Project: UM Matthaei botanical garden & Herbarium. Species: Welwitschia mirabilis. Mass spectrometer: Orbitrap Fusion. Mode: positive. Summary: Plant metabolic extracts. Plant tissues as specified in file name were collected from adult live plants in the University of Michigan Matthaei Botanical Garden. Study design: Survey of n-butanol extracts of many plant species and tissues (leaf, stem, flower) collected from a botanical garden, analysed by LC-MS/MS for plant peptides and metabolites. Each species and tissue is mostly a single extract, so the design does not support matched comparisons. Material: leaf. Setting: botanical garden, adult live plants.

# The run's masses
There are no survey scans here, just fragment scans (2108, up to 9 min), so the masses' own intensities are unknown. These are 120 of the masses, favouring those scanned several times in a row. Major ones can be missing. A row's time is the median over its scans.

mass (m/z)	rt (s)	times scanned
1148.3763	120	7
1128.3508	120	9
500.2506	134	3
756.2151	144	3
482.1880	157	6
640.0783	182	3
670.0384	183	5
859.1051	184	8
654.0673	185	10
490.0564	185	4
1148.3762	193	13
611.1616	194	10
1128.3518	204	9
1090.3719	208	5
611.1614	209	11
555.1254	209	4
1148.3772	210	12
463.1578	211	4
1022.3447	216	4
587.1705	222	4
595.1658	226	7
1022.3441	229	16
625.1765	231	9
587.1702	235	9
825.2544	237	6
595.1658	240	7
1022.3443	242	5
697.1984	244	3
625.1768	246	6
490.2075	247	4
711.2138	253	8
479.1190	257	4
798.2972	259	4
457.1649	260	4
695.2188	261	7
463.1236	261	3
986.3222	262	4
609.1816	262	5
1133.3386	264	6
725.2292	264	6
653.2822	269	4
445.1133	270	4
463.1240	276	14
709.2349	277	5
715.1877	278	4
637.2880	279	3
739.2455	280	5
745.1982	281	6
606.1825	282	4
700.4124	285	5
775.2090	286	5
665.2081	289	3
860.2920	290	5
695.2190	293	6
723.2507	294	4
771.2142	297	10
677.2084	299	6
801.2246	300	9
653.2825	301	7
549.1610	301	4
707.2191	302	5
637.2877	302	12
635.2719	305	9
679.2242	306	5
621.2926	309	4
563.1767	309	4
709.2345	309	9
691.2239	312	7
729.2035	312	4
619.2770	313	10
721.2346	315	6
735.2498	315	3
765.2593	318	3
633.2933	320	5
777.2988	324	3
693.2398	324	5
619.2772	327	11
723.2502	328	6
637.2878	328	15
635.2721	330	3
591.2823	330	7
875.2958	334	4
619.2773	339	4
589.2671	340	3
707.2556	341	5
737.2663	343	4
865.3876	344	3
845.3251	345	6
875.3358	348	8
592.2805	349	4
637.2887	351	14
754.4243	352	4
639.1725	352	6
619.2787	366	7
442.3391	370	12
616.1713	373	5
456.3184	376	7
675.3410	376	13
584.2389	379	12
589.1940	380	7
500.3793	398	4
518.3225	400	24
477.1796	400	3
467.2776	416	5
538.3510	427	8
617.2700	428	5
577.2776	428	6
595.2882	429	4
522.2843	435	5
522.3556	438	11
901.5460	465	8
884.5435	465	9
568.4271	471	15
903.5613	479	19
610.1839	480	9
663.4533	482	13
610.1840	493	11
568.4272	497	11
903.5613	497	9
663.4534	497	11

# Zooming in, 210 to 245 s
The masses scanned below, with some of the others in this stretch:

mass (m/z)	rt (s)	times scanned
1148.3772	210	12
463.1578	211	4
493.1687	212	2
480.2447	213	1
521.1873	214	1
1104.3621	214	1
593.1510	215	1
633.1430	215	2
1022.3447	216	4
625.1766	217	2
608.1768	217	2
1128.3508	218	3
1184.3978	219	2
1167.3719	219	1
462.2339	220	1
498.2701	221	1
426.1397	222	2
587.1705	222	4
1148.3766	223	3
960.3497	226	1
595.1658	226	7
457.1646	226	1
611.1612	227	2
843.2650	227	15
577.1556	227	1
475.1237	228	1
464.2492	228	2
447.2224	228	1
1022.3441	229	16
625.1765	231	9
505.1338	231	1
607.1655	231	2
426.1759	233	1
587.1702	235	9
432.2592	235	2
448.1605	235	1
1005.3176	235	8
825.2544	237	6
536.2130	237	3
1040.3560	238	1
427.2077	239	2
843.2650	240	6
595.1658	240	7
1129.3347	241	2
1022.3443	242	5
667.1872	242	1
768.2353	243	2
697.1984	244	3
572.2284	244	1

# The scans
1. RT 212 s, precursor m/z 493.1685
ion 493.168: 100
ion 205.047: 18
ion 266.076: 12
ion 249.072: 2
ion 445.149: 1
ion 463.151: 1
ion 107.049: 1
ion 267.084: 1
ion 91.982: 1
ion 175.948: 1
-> Ion C22H30NaO11+, likely [M+Na]+ of C22H30O11; structure open. Estimated probability 0.98.
Fragment ions: 107.049 C7H7O+; 205.047 C9H10NaO4+; 266.076 C11H15NaO6+•; 267.084 C11H16NaO6+; 445.149 C21H26NaO9+ (loss of CH4O2); 493.168 C22H30NaO11+ (precursor)
Ranked candidates for C22H30O11 [M+Na]+: 0.18 COc1cc(C(O)C(CO)Oc2c(OC)cc(C(O)C(O)CO)cc2OC)cc(OC)c1O (in silico); 0.82 none of these

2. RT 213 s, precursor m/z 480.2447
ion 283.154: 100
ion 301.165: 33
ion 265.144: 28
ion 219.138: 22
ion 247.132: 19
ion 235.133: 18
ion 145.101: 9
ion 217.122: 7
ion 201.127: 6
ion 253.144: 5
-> Ion C21H38NO11+, likely [M+NH4]+ of C21H34O11; structure open. Estimated probability 0.99.
Fragment ions: 145.101 C11H13+; 201.127 C14H17O+; 217.122 C14H17O2+; 219.138 C14H19O2+; 235.133 C14H19O3+; 247.132 C15H19O3+; 253.144 C14H21O4+; 283.154 C15H23O5+ (loss of C6H15NO6); 301.165 C15H25O6+ (loss of C6H13NO5)

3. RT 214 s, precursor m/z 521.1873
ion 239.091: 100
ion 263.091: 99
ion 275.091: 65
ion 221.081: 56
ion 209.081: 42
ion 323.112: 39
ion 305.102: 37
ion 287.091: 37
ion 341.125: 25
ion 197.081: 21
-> Ion C22H33O14+, likely [M+H]+ of C22H32O14; structure open. Estimated probability 0.99. Likely class: Organooxygen compounds.
Fragment ions: 197.081 C10H13O4+; 209.081 C11H13O4+; 221.081 C12H13O4+; 239.091 C12H15O5+; 263.091 C14H15O5+; 275.091 C15H15O5+; 323.112 C16H19O7+ (loss of C6H14O7); 341.125 C16H21O8+ (loss of C6H12O6)

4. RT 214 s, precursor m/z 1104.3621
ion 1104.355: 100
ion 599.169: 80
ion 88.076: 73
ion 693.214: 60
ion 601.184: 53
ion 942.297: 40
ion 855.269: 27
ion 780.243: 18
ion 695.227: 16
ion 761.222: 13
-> Small ions: 88.076 C4H10NO+. Formula: undetermined. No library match.

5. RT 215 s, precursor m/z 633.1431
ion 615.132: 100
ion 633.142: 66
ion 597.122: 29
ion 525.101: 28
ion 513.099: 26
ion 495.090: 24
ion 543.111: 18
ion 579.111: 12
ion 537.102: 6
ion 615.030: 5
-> [M+Na]+ of C27H30O16: Luteolin 6-C-glucoside 8-C-arabinoside, O=c1cc(-c2ccc(O)c(O)c2)oc2c(C3OC(CO)C(O)C(O)C3O)c(O)c(C3OC(CO)C(O)C(O)C3O)c(O)c12, or an isomer much like it. Estimated probability 0.91. Likely class: Flavonoids.
Fragment ions: 513.099 C23H22NaO12+ (loss of C4H8O4); 615.132 C27H28NaO15+ (loss of H2O); 633.142 C27H30NaO16+ (precursor)
Ranked candidates for C27H30O16 [M+Na]+: 0.29 Luteolin 6-C-glucoside 8-C-arabinoside, O=c1cc(-c2ccc(O)c(O)c2)oc2c(C3OC(CO)C(O)C(O)C3O)c(O)c(C3OC(CO)C(O)C(O)C3O)c(O)c12; 0.71 none of these

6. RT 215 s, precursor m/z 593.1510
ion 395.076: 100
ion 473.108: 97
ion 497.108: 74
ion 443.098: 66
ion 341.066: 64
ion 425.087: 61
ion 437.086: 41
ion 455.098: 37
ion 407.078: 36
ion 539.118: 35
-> Ion C27H29O15+, likely [M+H]+ of C27H28O15; structure open. Estimated probability 0.92.
Fragment ions: 341.066 C18H13O7+; 395.076 C21H15O8+ (loss of C6H14O7); 425.087 C22H17O9+ (loss of C5H12O6); 443.098 C22H19O10+ (loss of C5H10O5); 455.098 C23H19O10+ (loss of C4H10O5); 473.108 C23H21O11+ (loss of C4H8O4); 497.108 C25H21O11+; 539.118 C27H23O12+ (loss of 3 H2O)

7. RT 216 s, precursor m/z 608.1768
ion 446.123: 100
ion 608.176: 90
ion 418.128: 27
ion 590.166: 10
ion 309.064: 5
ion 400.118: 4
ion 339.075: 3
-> Losses from the precursor: C6H10O5 to 446.123. Ranked ion formulas (unconfirmed): C31H30NO12+, score 0.79. Top candidate: [M+H]+ of C31H29NO12. Assuming C31H30NO12+: assigned product ions: 590.166 C31H28NO11+, 446.123 C25H20NO7+, 418.128 C24H20NO6+. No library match.

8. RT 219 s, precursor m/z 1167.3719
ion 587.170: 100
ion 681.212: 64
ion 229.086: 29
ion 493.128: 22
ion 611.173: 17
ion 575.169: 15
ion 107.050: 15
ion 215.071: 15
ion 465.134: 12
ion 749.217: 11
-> Composition C60H63O24+; not identified further. Estimated probability 0.96. Likely class: 2-arylbenzofuran flavonoids.
Fragment ions: 107.050 C7H7O+; 215.071 C13H11O3+; 229.086 C14H13O3+; 465.134 C29H21O6+; 493.128 C30H21O7+; 749.217 C31H41O21+

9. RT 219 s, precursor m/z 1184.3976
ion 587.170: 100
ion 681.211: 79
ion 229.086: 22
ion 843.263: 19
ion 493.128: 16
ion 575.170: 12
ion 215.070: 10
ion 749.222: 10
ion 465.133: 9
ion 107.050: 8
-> Composition C60H66NO24+; not identified further. Estimated probability 0.91. Likely class: 2-arylbenzofuran flavonoids.
Fragment ions: 107.050 C7H7O+; 215.070 C13H11O3+; 229.086 C14H13O3+; 465.133 C29H21O6+; 493.128 C30H21O7+; 749.222 C42H37O13+; 843.263 C48H43O14+

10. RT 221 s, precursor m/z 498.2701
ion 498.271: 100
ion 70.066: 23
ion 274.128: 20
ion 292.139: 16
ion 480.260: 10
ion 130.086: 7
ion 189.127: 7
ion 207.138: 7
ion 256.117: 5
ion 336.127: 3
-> Tentative composition C25H40NO9+. This ion alone may not settle the call. Estimated probability 0.60.
Fragment ions: 70.066 C4H8N+; 130.086 C6H12NO2+; 189.127 C13H17O+; 207.138 C13H19O2+; 256.117 C12H18NO5+; 274.128 C12H20NO6+; 292.139 C12H22NO7+; 480.260 C25H38NO8+ (loss of H2O); 498.271 C25H40NO9+ (precursor)

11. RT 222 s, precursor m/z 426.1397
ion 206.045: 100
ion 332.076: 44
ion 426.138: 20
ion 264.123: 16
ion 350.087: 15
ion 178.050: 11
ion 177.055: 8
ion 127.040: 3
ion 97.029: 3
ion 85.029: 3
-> Tentative composition C19H24NO10+. Estimated probability 0.77.
Fragment ions: 177.055 C10H9O3+; 178.050 C9H8NO3+; 206.045 C10H8NO4+; 264.123 C14H18NO4+ (loss of C5H6O6); 332.076 C16H14NO7+; 350.087 C16H16NO8+ (loss of C3H8O2); 426.138 C19H24NO10+ (precursor)

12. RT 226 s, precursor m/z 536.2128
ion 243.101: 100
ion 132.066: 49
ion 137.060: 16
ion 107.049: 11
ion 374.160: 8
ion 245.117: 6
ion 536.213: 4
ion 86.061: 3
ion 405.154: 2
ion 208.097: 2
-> Ion C26H34NO11+, likely [M+H]+ of C26H33NO11; structure open. Estimated probability 0.92.
Fragment ions: 107.049 C7H7O+; 132.066 C5H10NO3+; 137.060 C8H9O2+; 243.101 C15H15O3+; 245.117 C15H17O3+; 374.160 C20H24NO6+ (loss of C6H10O5); 536.213 C26H34NO11+ (precursor)

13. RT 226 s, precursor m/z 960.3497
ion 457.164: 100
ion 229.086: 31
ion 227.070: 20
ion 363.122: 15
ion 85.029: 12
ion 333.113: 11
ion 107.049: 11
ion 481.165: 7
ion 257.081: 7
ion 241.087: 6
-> Ion C46H58NO21+, likely [M+NH4]+ of C46H54O21; structure open. Estimated probability 0.99.
Fragment ions: 85.029 C4H5O2+; 107.049 C7H7O+; 227.070 C14H11O3+; 229.086 C14H13O3+; 241.087 C15H13O3+; 257.081 C15H13O4+; 333.113 C21H17O4+; 363.122 C22H19O5+; 457.164 C28H25O6+; 481.165 C30H25O6+

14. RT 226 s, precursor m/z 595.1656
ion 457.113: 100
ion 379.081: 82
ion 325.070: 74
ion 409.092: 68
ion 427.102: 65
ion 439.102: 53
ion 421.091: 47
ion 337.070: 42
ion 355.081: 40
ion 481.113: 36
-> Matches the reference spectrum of Vicenin 2. Formula C27H30O15, ion [M+H]+, structure O=c1cc(-c2ccc(O)cc2)oc2c(C3OC(CO)C(O)C(O)C3O)c(O)c(C3OC(CO)C(O)C(O)C3O)c(O)c12. (Flavonoids).
Fragment ions: 325.070 C18H13O6+; 337.070 C19H13O6+; 355.081 C19H15O7+; 427.102 C22H19O9+ (loss of C5H12O6); 457.113 C23H21O10+ (loss of C4H10O5); 481.113 C25H21O10+

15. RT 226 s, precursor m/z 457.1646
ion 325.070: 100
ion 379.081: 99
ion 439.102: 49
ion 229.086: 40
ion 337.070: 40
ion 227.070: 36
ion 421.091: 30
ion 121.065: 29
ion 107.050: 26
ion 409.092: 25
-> Tentative composition C28H25O6+. Estimated probability 0.77.
Fragment ions: 107.050 C7H7O+; 121.065 C8H9O+; 227.070 C14H11O3+; 229.086 C14H13O3+; 325.070 C18H13O6+ (loss of C10H12); 337.070 C19H13O6+ (loss of C9H12)

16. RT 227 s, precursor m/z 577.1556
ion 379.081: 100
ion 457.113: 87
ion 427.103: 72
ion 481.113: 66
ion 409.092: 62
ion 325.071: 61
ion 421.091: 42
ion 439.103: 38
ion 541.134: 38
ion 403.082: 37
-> Appears at about the same time as scan 14, and the two masses fit one molecule, C27H30O15, as [M+H]+ there and [M+H-H2O]+ here. The ion is then C27H29O14+.
Fragment ions: 325.071 C18H13O6+; 379.081 C21H15O7+ (loss of C6H14O7); 409.092 C22H17O8+ (loss of C5H12O6); 427.103 C22H19O9+ (loss of C5H10O5); 439.103 C23H19O9+ (loss of C4H10O5); 457.113 C23H21O10+ (loss of C4H8O4); 481.113 C25H21O10+; 541.134 C27H25O12+ (loss of 2 H2O)

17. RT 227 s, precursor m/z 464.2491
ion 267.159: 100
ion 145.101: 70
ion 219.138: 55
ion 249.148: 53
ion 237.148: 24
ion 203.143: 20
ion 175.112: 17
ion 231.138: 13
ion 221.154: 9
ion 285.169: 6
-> Ion C21H38NO10+, likely [M+NH4]+ of C21H34O10; structure open. Estimated probability 0.98. Likely class: Prenol lipids.
Fragment ions: 145.101 C11H13+; 175.112 C12H15O+; 203.143 C14H19O+; 219.138 C14H19O2+; 221.154 C14H21O2+; 231.138 C15H19O2+; 237.148 C14H21O3+; 249.148 C15H21O3+; 267.159 C15H23O4+ (loss of C6H15NO6); 285.169 C15H25O5+ (loss of C6H13NO5)

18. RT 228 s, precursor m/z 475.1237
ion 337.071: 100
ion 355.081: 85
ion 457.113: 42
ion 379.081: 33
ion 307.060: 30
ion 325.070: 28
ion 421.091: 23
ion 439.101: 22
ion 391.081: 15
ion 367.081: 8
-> Composition C23H23O11+; not identified further. Estimated probability 1.00.
Fragment ions: 307.060 C18H11O5+ (loss of C5H12O6); 325.070 C18H13O6+ (loss of C5H10O5); 337.071 C19H13O6+ (loss of C4H10O5); 355.081 C19H15O7+ (loss of C4H8O4); 367.081 C20H15O7+ (loss of C3H8O4); 379.081 C21H15O7+; 391.081 C22H15O7+; 421.091 C23H17O8+ (loss of 3 H2O); 439.101 C23H19O9+ (loss of 2 H2O); 457.113 C23H21O10+ (loss of H2O)

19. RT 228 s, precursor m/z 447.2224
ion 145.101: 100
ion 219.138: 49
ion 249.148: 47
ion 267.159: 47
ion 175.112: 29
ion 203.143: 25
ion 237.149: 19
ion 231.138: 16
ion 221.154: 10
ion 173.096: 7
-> Comes out with scan 17, and together they fit one molecule, C21H34O10, as [M+NH4]+ there and [M+H]+ here. That would make the ion C21H35O10+.
Fragment ions: 145.101 C11H13+; 173.096 C12H13O+; 175.112 C12H15O+; 203.143 C14H19O+; 219.138 C14H19O2+; 221.154 C14H21O2+; 231.138 C15H19O2+; 237.149 C14H21O3+; 249.148 C15H21O3+ (loss of C6H14O7); 267.159 C15H23O4+ (loss of C6H12O6)

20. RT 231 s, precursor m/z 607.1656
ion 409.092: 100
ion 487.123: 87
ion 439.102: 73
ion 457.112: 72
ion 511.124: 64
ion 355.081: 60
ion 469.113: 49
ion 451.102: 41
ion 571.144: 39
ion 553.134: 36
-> Ion C28H31O15+, likely [M+H]+ of C28H30O15; structure open. Estimated probability 0.96.
Fragment ions: 355.081 C19H15O7+; 409.092 C22H17O8+ (loss of C6H14O7); 439.102 C23H19O9+ (loss of C5H12O6); 457.112 C23H21O10+ (loss of C5H10O5); 469.113 C24H21O10+ (loss of C4H10O5); 487.123 C24H23O11+ (loss of C4H8O4); 511.124 C26H23O11+; 553.134 C28H25O12+ (loss of 3 H2O); 571.144 C28H27O13+ (loss of 2 H2O)

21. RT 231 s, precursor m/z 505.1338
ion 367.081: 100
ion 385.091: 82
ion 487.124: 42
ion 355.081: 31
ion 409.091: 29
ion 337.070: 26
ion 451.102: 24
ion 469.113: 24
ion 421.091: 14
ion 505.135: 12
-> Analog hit: Swertiajaponin | COc1cc2oc(-c3ccc(O)c(O)c3)cc(=O)c2c(O)c1C1OC(CO)C(O)C(O)C1O | [M+H]+ | delta +42.0106 | +C2H2O. Formula C24H24O12, [M+H]+. The formula is firmer than the structure.
Fragment ions: 337.070 C19H13O6+ (loss of C5H12O6); 355.081 C19H15O7+ (loss of C5H10O5); 367.081 C20H15O7+ (loss of C4H10O5); 385.091 C20H17O8+ (loss of C4H8O4); 409.091 C22H17O8+; 421.091 C23H17O8+; 451.102 C24H19O9+ (loss of 3 H2O); 469.113 C24H21O10+ (loss of 2 H2O); 487.124 C24H23O11+ (loss of H2O); 505.135 C24H25O12+ (precursor)

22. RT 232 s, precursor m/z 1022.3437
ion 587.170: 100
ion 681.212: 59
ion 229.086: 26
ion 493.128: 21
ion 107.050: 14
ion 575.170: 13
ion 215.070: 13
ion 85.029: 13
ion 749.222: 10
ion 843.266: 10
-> Ion C54H56NO19+, likely [M+NH4]+ of C54H52O19; structure open. Estimated probability 0.95.
Fragment ions: 85.029 C4H5O2+; 107.050 C7H7O+; 215.070 C13H11O3+; 229.086 C14H13O3+; 493.128 C30H21O7+; 575.170 C35H27O8+; 587.170 C36H27O8+; 681.212 C42H33O9+; 749.222 C42H37O13+; 843.266 C48H43O14+ (loss of C6H13NO5)

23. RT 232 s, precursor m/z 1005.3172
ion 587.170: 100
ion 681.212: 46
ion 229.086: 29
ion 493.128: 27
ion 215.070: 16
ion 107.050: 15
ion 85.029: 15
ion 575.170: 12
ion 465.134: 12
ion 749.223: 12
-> Ion C54H53O19+, likely [M+H]+ of C54H52O19; structure open. Estimated probability 0.97. Likely class: 2-arylbenzofuran flavonoids.
Fragment ions: 85.029 C4H5O2+; 107.050 C7H7O+; 215.070 C13H11O3+; 229.086 C14H13O3+; 465.134 C29H21O6+; 493.128 C30H21O7+; 575.170 C35H27O8+; 587.170 C36H27O8+; 681.212 C42H33O9+; 749.223 C42H37O13+

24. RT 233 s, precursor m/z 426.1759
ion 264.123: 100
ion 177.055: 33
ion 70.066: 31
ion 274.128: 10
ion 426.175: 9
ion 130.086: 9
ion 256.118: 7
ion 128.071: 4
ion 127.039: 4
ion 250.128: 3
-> Ion C20H28NO9+, likely [M+H]+ of C20H27NO9; structure open. Estimated probability 0.81.
Fragment ions: 70.066 C4H8N+; 128.071 C6H10NO2+; 130.086 C6H12NO2+; 177.055 C10H9O3+; 256.118 C12H18NO5+ (loss of C8H10O4); 264.123 C14H18NO4+ (loss of C6H10O5); 274.128 C12H20NO6+ (loss of C8H8O3); 426.175 C20H28NO9+ (precursor)

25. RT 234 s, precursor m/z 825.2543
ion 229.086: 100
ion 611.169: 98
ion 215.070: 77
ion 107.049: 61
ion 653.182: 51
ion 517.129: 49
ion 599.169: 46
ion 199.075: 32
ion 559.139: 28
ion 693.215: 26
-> Ion C48H41O13+, likely [M+H]+ of C48H40O13; structure open. Estimated probability 0.95. Likely class: 2-arylbenzofuran flavonoids.
Fragment ions: 107.049 C7H7O+; 199.075 C13H11O2+; 215.070 C13H11O3+; 229.086 C14H13O3+; 517.129 C32H21O7+; 559.139 C34H23O8+; 599.169 C37H27O8+; 611.169 C38H27O8+; 653.182 C40H29O9+ (loss of C8H12O4); 693.215 C43H33O9+ (loss of C5H8O4)

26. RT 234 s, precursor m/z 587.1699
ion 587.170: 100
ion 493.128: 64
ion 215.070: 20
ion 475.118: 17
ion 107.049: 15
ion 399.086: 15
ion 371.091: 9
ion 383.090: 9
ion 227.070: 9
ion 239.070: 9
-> Ion C36H27O8+, likely [M+H]+ of C36H26O8; structure open. Estimated probability 0.99.
Fragment ions: 107.049 C7H7O+; 215.070 C13H11O3+; 227.070 C14H11O3+; 239.070 C15H11O3+; 371.091 C23H15O5+; 383.090 C24H15O5+; 399.086 C24H15O6+ (loss of C12H12O2); 475.118 C30H19O6+ (loss of C6H8O2); 493.128 C30H21O7+ (loss of C6H6O); 587.170 C36H27O8+ (precursor)
Ranked candidates for C36H26O8 [M+H]+: 0.14 Oc1ccc(-c2oc3cc(O)c4c5c3c2-c2cc(O)cc(O)c2C(c2ccc(O)cc2)C5CC4c2cc(O)cc(O)c2)cc1 (in silico); 0.86 none of these

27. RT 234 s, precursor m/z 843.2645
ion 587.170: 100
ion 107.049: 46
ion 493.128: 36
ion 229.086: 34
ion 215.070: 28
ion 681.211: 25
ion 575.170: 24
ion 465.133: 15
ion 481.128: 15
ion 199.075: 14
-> [M+H]+ of C48H42O14; a weak lead is OCC1OC(Oc2cc(O)c3c(c2)C2C(c4ccc(O)cc4)c4c(O)cc(O)cc4C4c5c(cc(O)cc5C2C3c2ccc(O)cc2)OC4c2ccc(O)cc2)C(O)C(O)C1O or something close to it. Estimated probability 0.52. Likely class: 2-arylbenzofuran flavonoids.
Fragment ions: 107.049 C7H7O+; 199.075 C13H11O2+; 215.070 C13H11O3+; 229.086 C14H13O3+; 465.133 C29H21O6+; 481.128 C29H21O7+; 493.128 C30H21O7+; 575.170 C35H27O8+; 587.170 C36H27O8+; 681.211 C42H33O9+ (loss of C6H10O5)

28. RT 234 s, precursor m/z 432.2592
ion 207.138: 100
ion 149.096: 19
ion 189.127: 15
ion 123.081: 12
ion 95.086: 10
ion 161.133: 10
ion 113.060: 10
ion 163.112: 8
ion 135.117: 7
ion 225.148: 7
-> Ion C21H38NO8+, likely [M+NH4]+ of C21H34O8; structure open. Estimated probability 0.95.
Fragment ions: 95.086 C7H11+; 113.060 C6H9O2+; 123.081 C8H11O+; 135.117 C10H15+; 149.096 C10H13O+; 161.133 C12H17+; 163.112 C11H15O+; 189.127 C13H17O+; 207.138 C13H19O2+; 225.148 C13H21O3+

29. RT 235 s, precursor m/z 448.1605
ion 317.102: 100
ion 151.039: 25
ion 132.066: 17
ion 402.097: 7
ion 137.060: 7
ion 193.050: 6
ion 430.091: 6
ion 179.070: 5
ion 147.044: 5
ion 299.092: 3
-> Tentative composition C22H26NO9+. This scan alone may not settle the call. Estimated probability 0.60.
Fragment ions: 132.066 C5H10NO3+; 137.060 C8H9O2+; 147.044 C9H7O2+; 151.039 C8H7O3+; 179.070 C10H11O3+; 193.050 C10H9O4+; 317.102 C17H17O6+ (loss of C5H9NO3)

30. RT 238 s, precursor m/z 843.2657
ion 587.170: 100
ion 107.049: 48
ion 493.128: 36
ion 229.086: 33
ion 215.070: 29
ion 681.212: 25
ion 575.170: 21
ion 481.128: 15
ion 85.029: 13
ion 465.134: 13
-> [M+H]+ of C48H42O14; a weak lead is OCC1OC(Oc2cc(O)c3c(c2)C2C(c4ccc(O)cc4)c4c(O)cc(O)cc4C4c5c(cc(O)cc5C2C3c2ccc(O)cc2)OC4c2ccc(O)cc2)C(O)C(O)C1O or something close to it. Estimated probability 0.52. Likely class: 2-arylbenzofuran flavonoids.
Fragment ions: 85.029 C4H5O2+; 107.049 C7H7O+; 215.070 C13H11O3+; 229.086 C14H13O3+; 465.134 C29H21O6+; 481.128 C29H21O7+; 493.128 C30H21O7+; 575.170 C35H27O8+; 587.170 C36H27O8+; 681.212 C42H33O9+ (loss of C6H10O5)

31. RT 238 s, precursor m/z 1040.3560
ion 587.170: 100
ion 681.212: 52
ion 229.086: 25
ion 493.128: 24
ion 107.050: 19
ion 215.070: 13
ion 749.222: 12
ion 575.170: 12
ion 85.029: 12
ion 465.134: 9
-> Composition C54H58NO20+; not identified further. This ion alone may not settle the call. Estimated probability 0.93.
Fragment ions: 85.029 C4H5O2+; 107.050 C7H7O+; 215.070 C13H11O3+; 229.086 C14H13O3+; 465.134 C29H21O6+; 493.128 C30H21O7+; 575.170 C35H27O8+; 587.170 C36H27O8+; 681.212 C42H33O9+; 749.222 C42H37O13+

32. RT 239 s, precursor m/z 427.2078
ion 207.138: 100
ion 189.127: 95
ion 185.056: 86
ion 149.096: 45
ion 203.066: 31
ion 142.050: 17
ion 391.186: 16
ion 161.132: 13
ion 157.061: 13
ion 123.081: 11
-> Ion C20H31N2O8+, likely [M+H]+ of C20H30N2O8; structure open. Estimated probability 0.83.
Fragment ions: 123.081 C8H11O+; 142.050 C6H8NO3+; 149.096 C10H13O+; 157.061 C6H9N2O3+; 161.132 C12H17+; 185.056 C7H9N2O4+; 189.127 C13H17O+; 203.066 C7H11N2O5+; 207.138 C13H19O2+; 391.186 C20H27N2O6+ (loss of 2 H2O)

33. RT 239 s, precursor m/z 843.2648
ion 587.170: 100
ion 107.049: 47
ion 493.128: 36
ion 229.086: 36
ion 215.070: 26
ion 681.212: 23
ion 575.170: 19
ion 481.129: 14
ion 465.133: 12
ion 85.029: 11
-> [M+H]+ of C48H42O14; a weak lead is OCC1OC(Oc2cc(O)c3c(c2)C2C(c4ccc(O)cc4)c4c(O)cc(O)cc4C4c5c(cc(O)cc5C2C3c2ccc(O)cc2)OC4c2ccc(O)cc2)C(O)C(O)C1O or something close to it. Estimated probability 0.52. Likely class: 2-arylbenzofuran flavonoids.
Fragment ions: 85.029 C4H5O2+; 107.049 C7H7O+; 215.070 C13H11O3+; 229.086 C14H13O3+; 465.133 C29H21O6+; 481.129 C29H21O7+; 493.128 C30H21O7+; 575.170 C35H27O8+; 587.170 C36H27O8+; 681.212 C42H33O9+ (loss of C6H10O5)

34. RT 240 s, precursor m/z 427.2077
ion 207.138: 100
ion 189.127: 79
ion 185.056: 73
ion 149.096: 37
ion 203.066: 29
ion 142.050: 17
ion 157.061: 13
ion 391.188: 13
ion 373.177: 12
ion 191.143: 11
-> Ion C20H31N2O8+, likely [M+H]+ of C20H30N2O8; structure open. Estimated probability 0.83.
Fragment ions: 142.050 C6H8NO3+; 149.096 C10H13O+; 157.061 C6H9N2O3+; 185.056 C7H9N2O4+; 189.127 C13H17O+; 191.143 C13H19O+; 203.066 C7H11N2O5+; 207.138 C13H19O2+; 373.177 C20H25N2O5+ (loss of 3 H2O); 391.188 C20H27N2O6+ (loss of 2 H2O)

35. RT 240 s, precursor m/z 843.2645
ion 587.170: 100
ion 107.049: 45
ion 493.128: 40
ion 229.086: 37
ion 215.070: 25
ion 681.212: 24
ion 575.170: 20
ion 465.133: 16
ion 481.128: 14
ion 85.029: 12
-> [M+H]+ of C48H42O14; a weak lead is OCC1OC(Oc2cc(O)c3c(c2)C2C(c4ccc(O)cc4)c4c(O)cc(O)cc4C4c5c(cc(O)cc5C2C3c2ccc(O)cc2)OC4c2ccc(O)cc2)C(O)C(O)C1O or something close to it. Estimated probability 0.52. Likely class: 2-arylbenzofuran flavonoids.
Fragment ions: 85.029 C4H5O2+; 107.049 C7H7O+; 215.070 C13H11O3+; 229.086 C14H13O3+; 465.133 C29H21O6+; 481.128 C29H21O7+; 493.128 C30H21O7+; 575.170 C35H27O8+; 587.170 C36H27O8+; 681.212 C42H33O9+ (loss of C6H10O5)

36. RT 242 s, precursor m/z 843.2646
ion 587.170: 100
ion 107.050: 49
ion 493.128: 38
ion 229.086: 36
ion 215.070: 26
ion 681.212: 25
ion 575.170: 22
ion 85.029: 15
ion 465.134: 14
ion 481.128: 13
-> [M+H]+ of C48H42O14; a weak lead is OCC1OC(Oc2cc(O)c3c(c2)C2C(c4ccc(O)cc4)c4c(O)cc(O)cc4C4c5c(cc(O)cc5C2C3c2ccc(O)cc2)OC4c2ccc(O)cc2)C(O)C(O)C1O or something close to it. Estimated probability 0.52. Likely class: 2-arylbenzofuran flavonoids.
Fragment ions: 85.029 C4H5O2+; 107.050 C7H7O+; 215.070 C13H11O3+; 229.086 C14H13O3+; 465.134 C29H21O6+; 481.128 C29H21O7+; 493.128 C30H21O7+; 575.170 C35H27O8+; 587.170 C36H27O8+; 681.212 C42H33O9+ (loss of C6H10O5)

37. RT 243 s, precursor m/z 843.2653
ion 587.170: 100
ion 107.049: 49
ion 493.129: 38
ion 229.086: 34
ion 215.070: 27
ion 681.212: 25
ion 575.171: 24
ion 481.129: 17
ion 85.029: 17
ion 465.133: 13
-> [M+H]+ of C48H42O14; a weak lead is OCC1OC(Oc2cc(O)c3c(c2)C2C(c4ccc(O)cc4)c4c(O)cc(O)cc4C4c5c(cc(O)cc5C2C3c2ccc(O)cc2)OC4c2ccc(O)cc2)C(O)C(O)C1O or something close to it. Estimated probability 0.52. Likely class: 2-arylbenzofuran flavonoids.
Fragment ions: 85.029 C4H5O2+; 107.049 C7H7O+; 215.070 C13H11O3+; 229.086 C14H13O3+; 465.133 C29H21O6+; 481.129 C29H21O7+; 493.129 C30H21O7+; 575.171 C35H27O8+; 587.170 C36H27O8+; 681.212 C42H33O9+ (loss of C6H10O5)

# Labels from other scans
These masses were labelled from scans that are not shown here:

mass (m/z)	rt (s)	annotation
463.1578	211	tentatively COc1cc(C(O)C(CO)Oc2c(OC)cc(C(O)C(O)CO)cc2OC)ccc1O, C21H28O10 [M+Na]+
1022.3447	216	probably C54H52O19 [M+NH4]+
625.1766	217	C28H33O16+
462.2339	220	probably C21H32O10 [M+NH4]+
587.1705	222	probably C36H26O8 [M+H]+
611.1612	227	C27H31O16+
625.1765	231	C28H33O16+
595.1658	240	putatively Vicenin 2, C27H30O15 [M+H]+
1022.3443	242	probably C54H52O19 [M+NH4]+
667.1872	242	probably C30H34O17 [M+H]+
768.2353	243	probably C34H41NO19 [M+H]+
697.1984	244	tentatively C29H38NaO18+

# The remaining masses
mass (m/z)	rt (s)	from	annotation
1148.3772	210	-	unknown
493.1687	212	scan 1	probably C22H30O11 [M+Na]+
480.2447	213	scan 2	probably C21H34O11 [M+NH4]+
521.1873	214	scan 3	probably C22H32O14 [M+H]+
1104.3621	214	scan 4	unknown
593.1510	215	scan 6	probably C27H28O15 [M+H]+
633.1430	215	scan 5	Luteolin 6-C-glucoside 8-C-arabinoside or an isomer, C27H30O16 [M+Na]+
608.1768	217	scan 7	unknown
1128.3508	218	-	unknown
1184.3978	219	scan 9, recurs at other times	C60H66NO24+ (perhaps background, or a peak's tail)
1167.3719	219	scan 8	C60H63O24+
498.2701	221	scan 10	tentatively C25H40NO9+
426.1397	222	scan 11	tentatively C19H24NO10+
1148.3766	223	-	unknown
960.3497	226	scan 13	probably C46H54O21 [M+NH4]+
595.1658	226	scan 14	putatively Vicenin 2, C27H30O15 [M+H]+
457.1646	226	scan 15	tentatively C28H25O6+
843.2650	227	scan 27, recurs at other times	tentatively OCC1OC(Oc2cc(O)c3c(c2)C2C(c4ccc(O)cc4)c4c(O)cc(O)cc4C4c5c(cc(O)cc5C2C3c2ccc(O)cc2)OC4c2ccc(O)cc2)C(O)C(O)C1O or an isomer, C48H42O14 [M+H]+ (perhaps background, or a peak's tail)
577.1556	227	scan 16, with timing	probably [M+H-H2O]+ of the molecule that gives 595.1658 (putatively Vicenin 2)
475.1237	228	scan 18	C23H23O11+
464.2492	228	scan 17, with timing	probably [M+NH4]+ of the molecule that gives 447.2224 (C21H34O10)
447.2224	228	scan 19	probably C21H34O10 [M+H]+
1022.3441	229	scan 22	probably C54H52O19 [M+NH4]+
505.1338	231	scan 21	probably C24H24O12 [M+H]+
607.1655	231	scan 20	probably C28H30O15 [M+H]+
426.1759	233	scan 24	probably C20H27NO9 [M+H]+
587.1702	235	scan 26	probably C36H26O8 [M+H]+
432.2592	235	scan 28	probably C21H34O8 [M+NH4]+
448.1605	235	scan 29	tentatively C22H26NO9+
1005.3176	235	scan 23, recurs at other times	probably C54H52O19 [M+H]+ (perhaps background, or a peak's tail)
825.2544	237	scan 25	probably C48H40O13 [M+H]+
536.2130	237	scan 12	probably C26H33NO11 [M+H]+
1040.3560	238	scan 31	probably C54H58NO20+
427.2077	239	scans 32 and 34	probably C20H30N2O8 [M+H]+
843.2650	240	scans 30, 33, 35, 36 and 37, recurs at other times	tentatively OCC1OC(Oc2cc(O)c3c(c2)C2C(c4ccc(O)cc4)c4c(O)cc(O)cc4C4c5c(cc(O)cc5C2C3c2ccc(O)cc2)OC4c2ccc(O)cc2)C(O)C(O)C1O or an isomer, C48H42O14 [M+H]+ (perhaps background, or a peak's tail)
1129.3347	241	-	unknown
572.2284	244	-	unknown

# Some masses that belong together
- At 226 s, 2 masses probably come from one molecule, putatively Vicenin 2 (C27H30O15): 595.1658 [M+H]+ and 577.1556 [M+H-H2O]+.
- At 228 s, 2 masses probably come from one molecule, C21H34O10: 447.2224 [M+H]+ and 464.2492 [M+NH4]+.